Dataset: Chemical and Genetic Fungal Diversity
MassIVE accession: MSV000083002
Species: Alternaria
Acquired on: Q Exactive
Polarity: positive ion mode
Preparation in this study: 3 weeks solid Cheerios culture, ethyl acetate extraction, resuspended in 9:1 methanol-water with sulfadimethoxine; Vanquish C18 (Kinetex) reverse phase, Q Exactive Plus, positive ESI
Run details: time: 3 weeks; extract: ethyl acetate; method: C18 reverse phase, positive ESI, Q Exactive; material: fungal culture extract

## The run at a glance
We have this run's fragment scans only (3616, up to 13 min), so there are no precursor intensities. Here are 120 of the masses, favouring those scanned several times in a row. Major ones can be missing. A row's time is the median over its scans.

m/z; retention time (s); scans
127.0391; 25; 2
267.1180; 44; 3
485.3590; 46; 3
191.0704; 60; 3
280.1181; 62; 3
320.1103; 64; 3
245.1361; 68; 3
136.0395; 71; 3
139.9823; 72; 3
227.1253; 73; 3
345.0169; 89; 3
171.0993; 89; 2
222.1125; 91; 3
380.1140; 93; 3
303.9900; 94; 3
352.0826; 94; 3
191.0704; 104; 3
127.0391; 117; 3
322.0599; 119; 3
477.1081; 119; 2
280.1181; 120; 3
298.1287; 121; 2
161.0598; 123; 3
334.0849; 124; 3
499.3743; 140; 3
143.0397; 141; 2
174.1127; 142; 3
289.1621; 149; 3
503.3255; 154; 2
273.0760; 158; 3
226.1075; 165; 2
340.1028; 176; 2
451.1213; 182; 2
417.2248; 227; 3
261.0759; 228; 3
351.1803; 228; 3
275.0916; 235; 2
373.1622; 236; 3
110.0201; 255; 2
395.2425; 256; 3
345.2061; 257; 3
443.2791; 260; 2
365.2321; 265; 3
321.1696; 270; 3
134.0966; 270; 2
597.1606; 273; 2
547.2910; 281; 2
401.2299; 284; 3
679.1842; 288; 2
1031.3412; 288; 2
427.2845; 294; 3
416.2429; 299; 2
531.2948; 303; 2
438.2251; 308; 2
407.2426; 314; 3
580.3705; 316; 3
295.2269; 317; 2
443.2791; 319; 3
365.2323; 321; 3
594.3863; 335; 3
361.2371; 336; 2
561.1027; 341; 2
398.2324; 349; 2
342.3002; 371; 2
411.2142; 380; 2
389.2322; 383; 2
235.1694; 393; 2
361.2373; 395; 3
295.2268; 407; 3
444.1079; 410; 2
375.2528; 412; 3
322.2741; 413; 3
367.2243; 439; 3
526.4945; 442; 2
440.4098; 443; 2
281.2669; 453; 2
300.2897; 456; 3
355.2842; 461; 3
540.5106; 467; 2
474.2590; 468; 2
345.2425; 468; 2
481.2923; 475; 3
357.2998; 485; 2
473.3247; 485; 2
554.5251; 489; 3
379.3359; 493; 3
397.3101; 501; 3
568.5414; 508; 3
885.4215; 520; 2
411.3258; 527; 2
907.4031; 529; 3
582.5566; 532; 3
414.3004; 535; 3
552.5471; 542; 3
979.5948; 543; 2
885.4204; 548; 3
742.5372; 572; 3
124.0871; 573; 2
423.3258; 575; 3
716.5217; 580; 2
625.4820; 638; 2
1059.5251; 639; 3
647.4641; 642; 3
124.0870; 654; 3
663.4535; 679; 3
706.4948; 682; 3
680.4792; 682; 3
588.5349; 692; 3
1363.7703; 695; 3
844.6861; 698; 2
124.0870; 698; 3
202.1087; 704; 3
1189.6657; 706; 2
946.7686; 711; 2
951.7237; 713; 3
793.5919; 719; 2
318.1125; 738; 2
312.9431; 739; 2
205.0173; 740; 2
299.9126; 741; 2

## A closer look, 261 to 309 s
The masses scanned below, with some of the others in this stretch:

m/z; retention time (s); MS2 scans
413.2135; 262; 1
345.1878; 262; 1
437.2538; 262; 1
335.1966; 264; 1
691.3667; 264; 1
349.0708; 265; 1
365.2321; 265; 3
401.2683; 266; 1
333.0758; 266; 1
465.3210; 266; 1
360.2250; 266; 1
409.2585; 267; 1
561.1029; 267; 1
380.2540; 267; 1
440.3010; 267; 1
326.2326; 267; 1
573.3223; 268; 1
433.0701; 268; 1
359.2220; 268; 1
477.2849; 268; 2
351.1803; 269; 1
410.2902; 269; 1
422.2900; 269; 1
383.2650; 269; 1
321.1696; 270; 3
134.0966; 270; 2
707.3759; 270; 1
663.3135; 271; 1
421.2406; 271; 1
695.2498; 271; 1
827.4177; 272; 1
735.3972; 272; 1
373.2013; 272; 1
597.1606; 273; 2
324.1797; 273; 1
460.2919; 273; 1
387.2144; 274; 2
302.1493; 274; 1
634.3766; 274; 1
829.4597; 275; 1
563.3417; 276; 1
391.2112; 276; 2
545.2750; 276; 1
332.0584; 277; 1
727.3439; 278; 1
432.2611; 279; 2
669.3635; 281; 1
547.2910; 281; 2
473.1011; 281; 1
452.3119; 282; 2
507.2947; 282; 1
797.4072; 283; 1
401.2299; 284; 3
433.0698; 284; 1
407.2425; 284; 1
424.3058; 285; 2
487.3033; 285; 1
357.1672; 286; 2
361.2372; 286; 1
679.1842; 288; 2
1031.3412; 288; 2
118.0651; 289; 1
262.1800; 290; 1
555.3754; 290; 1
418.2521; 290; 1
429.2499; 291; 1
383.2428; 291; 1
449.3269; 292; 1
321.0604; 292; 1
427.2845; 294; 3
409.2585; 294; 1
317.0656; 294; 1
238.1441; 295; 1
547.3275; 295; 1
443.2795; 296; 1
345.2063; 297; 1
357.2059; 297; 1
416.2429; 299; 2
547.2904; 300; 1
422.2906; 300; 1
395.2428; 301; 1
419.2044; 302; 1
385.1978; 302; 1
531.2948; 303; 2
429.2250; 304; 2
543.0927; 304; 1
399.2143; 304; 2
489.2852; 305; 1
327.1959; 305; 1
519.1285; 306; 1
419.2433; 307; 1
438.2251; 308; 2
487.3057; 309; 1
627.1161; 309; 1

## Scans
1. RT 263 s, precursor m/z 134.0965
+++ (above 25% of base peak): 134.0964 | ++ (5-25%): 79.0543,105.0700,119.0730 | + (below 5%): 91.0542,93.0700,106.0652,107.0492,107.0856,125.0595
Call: The ion is C9H12N+. May be an in-source fragment.

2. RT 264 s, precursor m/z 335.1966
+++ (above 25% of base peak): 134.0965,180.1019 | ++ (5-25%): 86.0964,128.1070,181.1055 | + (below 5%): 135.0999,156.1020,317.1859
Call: Peaks explained: 180.1019 C10H14NO2+, 156.1020 C8H14NO2+, 134.0965 C9H12N+, 128.1070 C7H14NO+, 86.0964 C5H12N+. Ion C18H27N2O4+, likely [M+H]+ of C18H26N2O4; structure open.
Ranked candidates for C18H26N2O4 [M+H]+:
Simplicilliumtide H, CCC(C)C(NC(C)=O)C(=O)N(C)C(Cc1ccccc1)C(=O)O 0.24
CC(=O)NC(CC(C)C)C(=O)N(C)C(Cc1ccccc1)C(=O)O (in silico) 0.06
not listed 0.70

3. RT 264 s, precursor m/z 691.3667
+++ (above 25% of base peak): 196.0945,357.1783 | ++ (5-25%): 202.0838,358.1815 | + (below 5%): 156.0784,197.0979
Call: Appears at about the same time as scan 2, and the two masses fit one molecule, C18H26N2O4, as [M+H]+ there and [2M+Na]+ here. The ion is then C36H52N4NaO8+.

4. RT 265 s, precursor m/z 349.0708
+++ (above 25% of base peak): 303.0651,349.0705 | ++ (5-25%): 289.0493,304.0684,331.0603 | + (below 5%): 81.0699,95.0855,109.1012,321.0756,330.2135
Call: Fragments: 331.0603 C20H11O5+, 321.0756 C19H13O5+, 303.0651 C19H11O4+. The ion is C20H13O6+.

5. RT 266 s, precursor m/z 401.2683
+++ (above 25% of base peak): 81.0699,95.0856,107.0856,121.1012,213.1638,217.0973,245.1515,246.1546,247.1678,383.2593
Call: Fragments with one fitting formula: 107.0856 C8H11+, 95.0856 C7H11+, 81.0699 C6H9+. No formula scored well. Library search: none.

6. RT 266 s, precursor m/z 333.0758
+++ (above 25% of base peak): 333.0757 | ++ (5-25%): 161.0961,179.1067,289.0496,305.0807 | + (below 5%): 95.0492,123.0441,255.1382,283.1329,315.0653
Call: The ion is C20H13O5+.
Ranked candidates for C20H12O5 [M+H]+:
1,4,9-trihydroxy-1,2-dihydroperylene-3,10-dione, O=c1ccc2c3c(c4ccc(O)c5c(=O)ccc2c45)C(O)CC(O)=c13 0.09
Truncatone C, O=C1CCC(O)=c2c1c1c3ccc(O)c4c(O)ccc(c-1cc2=O)c34 0.06
Halenaquinone, CC12CCC(=O)c3coc(c31)C(=O)c1cc3c(cc12)C(=O)C=CC3=O 0.05
not listed 0.80

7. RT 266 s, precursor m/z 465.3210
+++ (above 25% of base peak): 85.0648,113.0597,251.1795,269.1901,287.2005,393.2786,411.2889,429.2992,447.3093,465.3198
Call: The ion is C27H45O6+.

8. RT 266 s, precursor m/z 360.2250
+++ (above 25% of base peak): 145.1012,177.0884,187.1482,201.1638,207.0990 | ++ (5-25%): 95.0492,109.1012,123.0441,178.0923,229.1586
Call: The ion is C22H31O4+. What was isolated is the M+1 isotope of that ion.

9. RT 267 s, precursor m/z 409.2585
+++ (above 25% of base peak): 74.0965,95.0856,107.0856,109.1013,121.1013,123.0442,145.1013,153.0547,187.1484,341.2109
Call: Ion C23H37O6+, likely [M+H]+ of C23H36O6; structure open.

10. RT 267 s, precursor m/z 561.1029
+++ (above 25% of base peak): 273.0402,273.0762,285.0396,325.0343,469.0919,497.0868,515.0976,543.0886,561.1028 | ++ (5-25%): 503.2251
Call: Fragments: 515.0976 C28H19O10+, 325.0343 C17H9O7+, 285.0396 C15H9O6+, 273.0762 C15H13O5+. Ion C29H21O12+, likely [M+H]+ of C29H20O12; structure open.
Ranked candidates for C29H20O12 [M+H]+:
Alternarlactone B, COc1cc(O)c2c(c1)C1=CC(=O)C3(O)Oc4c(O)cc5oc(=O)c6c(O)cc(OC)cc6c5c4C3C1(C)OC2=O 0.11
Verrulactone E, COc1cc(O)c2c(c1)C1=CC(=O)C3(O)c4c(OC)cc(O)c5c(=O)oc6cc(O)c(O)c(c6c45)C3C1(C)OC2=O 0.05
not listed 0.84

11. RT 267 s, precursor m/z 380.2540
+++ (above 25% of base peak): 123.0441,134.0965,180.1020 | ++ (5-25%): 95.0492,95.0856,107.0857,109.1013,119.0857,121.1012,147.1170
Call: Assigned ions: 180.1020 C10H14NO2+, 147.1170 C11H15+, 134.0965 C9H12N+, 123.0441 C7H7O2+, 109.1013 C8H13+, 95.0492 C6H7O+. Ion formula probably C20H34N3O4+.

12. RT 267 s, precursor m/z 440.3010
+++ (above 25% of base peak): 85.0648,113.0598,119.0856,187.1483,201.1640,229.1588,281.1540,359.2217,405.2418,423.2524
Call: The ion is C24H42NO6+. A better scan would help confirm this.

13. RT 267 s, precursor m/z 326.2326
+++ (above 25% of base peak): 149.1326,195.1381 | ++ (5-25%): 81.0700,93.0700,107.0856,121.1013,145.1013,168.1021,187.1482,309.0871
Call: Ion C18H32NO4+, likely [M+H]+ of C18H31NO4; structure open.
Ranked candidates for C18H31NO4 [M+H]+:
N-<9,10-dihydrojasmonoyl>-(S)-isoleucine, CCCCCC1C(=O)CCC1CC(=O)NC(C(=O)O)C(C)CC 0.18
not listed 0.82

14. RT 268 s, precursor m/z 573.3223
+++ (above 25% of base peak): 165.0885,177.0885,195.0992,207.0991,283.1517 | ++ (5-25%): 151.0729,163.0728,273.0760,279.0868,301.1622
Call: No formula scored well. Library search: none.

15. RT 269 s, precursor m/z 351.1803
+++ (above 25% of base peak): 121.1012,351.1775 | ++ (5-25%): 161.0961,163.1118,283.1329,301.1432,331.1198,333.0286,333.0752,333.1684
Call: Fragments with one fitting formula: 163.1118 C11H15O+. No formula scored well. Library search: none.

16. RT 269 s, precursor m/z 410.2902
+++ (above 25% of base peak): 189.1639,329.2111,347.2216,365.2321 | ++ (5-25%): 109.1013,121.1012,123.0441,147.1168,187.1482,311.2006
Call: Ion C23H40NO5+, likely [M+NH4]+ of C23H36O5; structure open. Class: Prenol lipids.

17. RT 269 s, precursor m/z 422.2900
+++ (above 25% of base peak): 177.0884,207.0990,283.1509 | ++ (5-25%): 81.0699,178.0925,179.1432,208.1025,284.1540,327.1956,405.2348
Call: Ion formula probably C24H40NO5+. This ion alone may not settle the call. Much of the strong signal is not assigned to this ion.

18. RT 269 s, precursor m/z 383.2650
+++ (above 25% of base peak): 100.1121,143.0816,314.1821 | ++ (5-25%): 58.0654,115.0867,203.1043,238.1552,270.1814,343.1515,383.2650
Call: Ion C19H35N4O4+, likely [M+H]+ of C19H34N4O4; structure open.

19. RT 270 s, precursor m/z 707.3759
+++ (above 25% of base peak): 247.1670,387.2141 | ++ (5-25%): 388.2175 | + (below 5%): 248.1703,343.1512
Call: Formula candidates: C39H56NaO10+, score 0.53. Top candidate: [M+Na]+ of C39H56O10. If C39H56NaO10+: assigned ions: 387.2141 C21H32NaO5+, 247.1670 C14H24NaO2+. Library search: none.

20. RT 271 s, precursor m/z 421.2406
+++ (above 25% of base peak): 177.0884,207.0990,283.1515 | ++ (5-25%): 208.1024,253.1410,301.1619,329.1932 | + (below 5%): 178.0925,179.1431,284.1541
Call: Likely COCOCN(COC)c1nc(N(COC)COC)nc(N(COC)COC)n1 (C16H32N6O7, [M+H]+).
Ranked candidates for C16H32N6O7 [M+H]+:
COCOCN(COC)c1nc(N(COC)COC)nc(N(COC)COC)n1 0.76
not listed 0.24

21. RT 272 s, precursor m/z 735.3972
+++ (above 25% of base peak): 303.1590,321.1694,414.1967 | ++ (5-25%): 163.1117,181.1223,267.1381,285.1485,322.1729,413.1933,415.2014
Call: Fragments with one fitting formula: 163.1117 C11H15O+. No formula scored well. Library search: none.

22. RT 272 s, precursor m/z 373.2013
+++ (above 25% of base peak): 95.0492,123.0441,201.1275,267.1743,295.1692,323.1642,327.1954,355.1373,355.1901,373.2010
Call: Assigned product ions: 355.1901 C22H27O4+, 327.1954 C21H27O3+, 295.1692 C20H23O2+. The ion is C22H29O5+.

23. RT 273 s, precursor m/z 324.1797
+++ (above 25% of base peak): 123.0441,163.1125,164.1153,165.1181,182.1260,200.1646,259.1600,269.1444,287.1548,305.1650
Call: Fragments with one fitting formula: 123.0441 C7H7O2+. No formula scored well. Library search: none.

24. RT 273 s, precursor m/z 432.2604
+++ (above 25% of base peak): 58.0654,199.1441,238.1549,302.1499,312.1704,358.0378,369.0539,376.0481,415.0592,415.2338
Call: Neutral losses: NH3 to 415.2338. Assigned ions: 415.2338 C22H31N4O4+, 312.1704 C18H22N3O2+, 58.0654 C3H8N+. Tentatively Tentoxin, CC(C)CC1NC(=O)C(C)N(C)C(=O)CNC(=O)C(=Cc2ccccc2)N(C)C1=O or a related isomer (C22H30N4O4, [M+NH4]+). Class: Carboxylic acids and derivatives.

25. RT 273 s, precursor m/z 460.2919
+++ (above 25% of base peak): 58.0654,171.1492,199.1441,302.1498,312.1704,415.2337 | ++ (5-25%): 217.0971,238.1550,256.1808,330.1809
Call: Neutral losses: C2H7N to 415.2337. Fragments with one fitting formula: 171.1492 C9H19N2O+, 58.0654 C3H8N+. Formula candidates: C24H38N5O4+, score 0.31. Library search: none.

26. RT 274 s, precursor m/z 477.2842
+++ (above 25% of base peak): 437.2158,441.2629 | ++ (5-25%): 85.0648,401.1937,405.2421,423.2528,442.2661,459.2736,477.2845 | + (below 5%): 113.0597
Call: Neutral losses: H2O to 459.2736, 2 H2O to 441.2629, 3 H2O to 423.2528. Fragments: 459.2736 C27H39O6+, 441.2629 C27H37O5+, 423.2528 C27H35O4+, 405.2421 C27H33O3+, 113.0597 C6H9O2+, 85.0648 C5H9O+. The ion is C27H41O7+. Much of the strong signal is not assigned to this ion.

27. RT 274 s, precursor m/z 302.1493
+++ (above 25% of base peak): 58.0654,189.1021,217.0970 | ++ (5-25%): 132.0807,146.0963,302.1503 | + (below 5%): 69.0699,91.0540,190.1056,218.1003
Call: Ion C16H20N3O3+, likely [M+H]+ of C16H19N3O3; structure open.
Ranked candidates for C16H19N3O3 [M+H]+:
CC1C(=O)N(C)C(=Cc2ccccc2)C(=O)NCC(=O)N1C (in silico) 0.15
not listed 0.85

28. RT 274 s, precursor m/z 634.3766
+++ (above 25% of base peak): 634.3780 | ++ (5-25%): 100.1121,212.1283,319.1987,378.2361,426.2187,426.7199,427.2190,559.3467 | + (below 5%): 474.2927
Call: Ion C30H53N5NaO8+, likely [M+Na]+ of C30H53N5O8; structure open.

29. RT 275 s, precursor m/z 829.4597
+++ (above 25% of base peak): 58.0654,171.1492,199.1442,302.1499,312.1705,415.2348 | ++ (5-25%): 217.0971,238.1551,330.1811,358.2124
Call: Appears at about the same time as scan 24, and the two masses fit one molecule, C22H30N4O4, as [M+NH4]+ there and [2M+H]+ here. So this ion is probably C44H61N8O8+.

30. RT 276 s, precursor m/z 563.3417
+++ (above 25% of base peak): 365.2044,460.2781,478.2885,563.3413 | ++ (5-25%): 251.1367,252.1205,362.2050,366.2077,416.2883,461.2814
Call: Ion C27H48N4NaO7+, likely [M+Na]+ of C27H48N4O7; structure open.

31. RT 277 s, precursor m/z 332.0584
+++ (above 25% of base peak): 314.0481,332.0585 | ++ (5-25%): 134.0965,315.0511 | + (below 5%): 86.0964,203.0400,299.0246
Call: Neutral losses: H2O to 314.0481. Ion formula probably C16H14NO5S+.
Ranked candidates for C16H13NO5S [M+H]+:
Altenusinoide B, COc1cc(O)c(C(=O)O)c(-c2cc(O)c3ncsc3c2C)c1 0.17
Altenusinoide A, COc1cc(O)c(C(=O)O)c(-c2c(C)cc(O)c3ncsc23)c1 0.10
not listed 0.73

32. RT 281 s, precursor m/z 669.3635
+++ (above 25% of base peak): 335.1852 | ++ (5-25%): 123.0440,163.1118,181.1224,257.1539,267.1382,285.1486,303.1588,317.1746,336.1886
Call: The ion is C38H53O10+.

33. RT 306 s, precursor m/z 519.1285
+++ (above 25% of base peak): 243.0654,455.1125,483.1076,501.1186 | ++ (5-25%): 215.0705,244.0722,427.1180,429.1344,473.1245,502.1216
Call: Fragments: 501.1186 C28H21O9+, 483.1076 C28H19O8+, 243.0654 C14H11O4+. The ion is C28H23O10+. May be an in-source fragment.

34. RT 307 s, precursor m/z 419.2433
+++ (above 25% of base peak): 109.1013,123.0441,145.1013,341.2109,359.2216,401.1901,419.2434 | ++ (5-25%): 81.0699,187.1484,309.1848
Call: Neutral losses: C2H4O2 to 359.2216. The ion is C24H35O6+. A better scan would help confirm this.
Ranked candidates for C24H34O6 [M+H]+:
Skeletocutin E, CC1=C(CCCCCCCCCCCCCCC2=C(C)C(=O)OC2=O)C(=O)OC1=O 0.07
CC(C)C1=CC23CCC4C(C)(C(=O)O)CCCC4(C)C2CC1C(C(=O)O)C3C(=O)O 0.04
not listed 0.89

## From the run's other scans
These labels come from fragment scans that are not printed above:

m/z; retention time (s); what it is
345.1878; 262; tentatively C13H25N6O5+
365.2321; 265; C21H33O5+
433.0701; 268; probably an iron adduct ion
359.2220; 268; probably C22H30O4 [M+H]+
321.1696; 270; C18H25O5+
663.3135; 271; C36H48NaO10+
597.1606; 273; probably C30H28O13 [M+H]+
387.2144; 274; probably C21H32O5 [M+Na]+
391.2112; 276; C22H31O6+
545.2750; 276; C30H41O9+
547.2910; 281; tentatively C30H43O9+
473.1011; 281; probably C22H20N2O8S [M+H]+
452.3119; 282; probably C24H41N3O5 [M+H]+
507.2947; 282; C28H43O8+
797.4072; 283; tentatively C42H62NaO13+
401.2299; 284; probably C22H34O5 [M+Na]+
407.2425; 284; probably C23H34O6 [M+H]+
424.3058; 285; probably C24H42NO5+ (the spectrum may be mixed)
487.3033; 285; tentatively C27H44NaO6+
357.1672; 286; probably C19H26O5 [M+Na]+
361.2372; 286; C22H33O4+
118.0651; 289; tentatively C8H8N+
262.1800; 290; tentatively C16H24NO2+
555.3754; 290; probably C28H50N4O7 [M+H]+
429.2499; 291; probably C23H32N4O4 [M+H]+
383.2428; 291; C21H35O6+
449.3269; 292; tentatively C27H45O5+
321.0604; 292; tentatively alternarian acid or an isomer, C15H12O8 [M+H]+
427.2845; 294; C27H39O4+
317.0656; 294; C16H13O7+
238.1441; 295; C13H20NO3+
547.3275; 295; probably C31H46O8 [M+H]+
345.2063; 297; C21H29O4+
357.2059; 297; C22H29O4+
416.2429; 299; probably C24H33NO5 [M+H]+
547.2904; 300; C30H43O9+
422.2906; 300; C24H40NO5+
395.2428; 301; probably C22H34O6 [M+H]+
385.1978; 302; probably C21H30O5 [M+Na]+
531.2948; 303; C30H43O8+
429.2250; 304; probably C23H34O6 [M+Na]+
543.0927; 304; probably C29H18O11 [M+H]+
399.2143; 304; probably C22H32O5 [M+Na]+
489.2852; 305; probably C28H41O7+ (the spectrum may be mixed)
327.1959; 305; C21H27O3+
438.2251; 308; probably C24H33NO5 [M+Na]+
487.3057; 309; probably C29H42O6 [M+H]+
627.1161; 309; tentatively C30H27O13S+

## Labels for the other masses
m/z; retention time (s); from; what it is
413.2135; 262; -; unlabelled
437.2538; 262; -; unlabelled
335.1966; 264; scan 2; probably C18H26N2O4 [M+H]+
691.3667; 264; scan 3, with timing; probably [2M+Na]+ of the molecule that gives 335.1966 (C18H26N2O4)
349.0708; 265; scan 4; C20H13O6+
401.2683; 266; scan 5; unlabelled
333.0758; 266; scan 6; C20H13O5+
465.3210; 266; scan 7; C27H45O6+
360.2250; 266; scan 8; perhaps an isotope peak of C22H31O4+
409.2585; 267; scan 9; probably C23H36O6 [M+H]+
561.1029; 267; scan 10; probably C29H20O12 [M+H]+
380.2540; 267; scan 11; tentatively C20H34N3O4+
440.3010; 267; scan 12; probably C24H42NO6+
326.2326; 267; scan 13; probably C18H31NO4 [M+H]+
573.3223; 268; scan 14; unlabelled
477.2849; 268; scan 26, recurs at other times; probably C27H41O7+ (the spectrum may be mixed) (perhaps background, or a peak's tail)
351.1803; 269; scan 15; unlabelled
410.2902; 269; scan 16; probably C23H36O5 [M+NH4]+
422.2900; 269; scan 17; tentatively C24H40NO5+ (the spectrum may be mixed)
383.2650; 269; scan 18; probably C19H34N4O4 [M+H]+
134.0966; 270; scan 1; C9H12N+
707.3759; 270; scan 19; unlabelled
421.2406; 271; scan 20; likely COCOCN(COC)c1nc(N(COC)COC)nc(N(COC)COC)n1, C16H32N6O7 [M+H]+, usually a lab contaminant
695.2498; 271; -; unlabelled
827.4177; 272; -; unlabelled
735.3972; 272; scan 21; unlabelled
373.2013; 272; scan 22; C22H29O5+
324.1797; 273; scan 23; unlabelled
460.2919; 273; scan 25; unlabelled
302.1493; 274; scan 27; probably C16H19N3O3 [M+H]+
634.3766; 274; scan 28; probably C30H53N5O8 [M+Na]+
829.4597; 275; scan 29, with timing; probably [2M+H]+ of the molecule that gives 432.2611 (tentatively Tentoxin or an isomer)
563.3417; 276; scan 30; probably C27H48N4O7 [M+Na]+
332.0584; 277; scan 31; tentatively C16H14NO5S+
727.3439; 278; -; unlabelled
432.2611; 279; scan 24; tentatively Tentoxin or an isomer, C22H30N4O4 [M+NH4]+
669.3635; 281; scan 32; C38H53O10+
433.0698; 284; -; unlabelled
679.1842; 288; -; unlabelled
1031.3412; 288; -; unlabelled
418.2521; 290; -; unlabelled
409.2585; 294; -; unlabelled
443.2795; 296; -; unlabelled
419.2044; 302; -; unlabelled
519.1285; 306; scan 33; C28H23O10+
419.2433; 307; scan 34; probably C24H35O6+

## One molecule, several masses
- At 264 s, 2 masses probably come from one molecule, C18H26N2O4: 335.1966 [M+H]+ and 691.3667 [2M+Na]+.
- At 279 s, 2 masses probably come from one molecule, tentatively Tentoxin or an isomer (C22H30N4O4): 432.2611 [M+NH4]+ and 829.4597 [2M+H]+.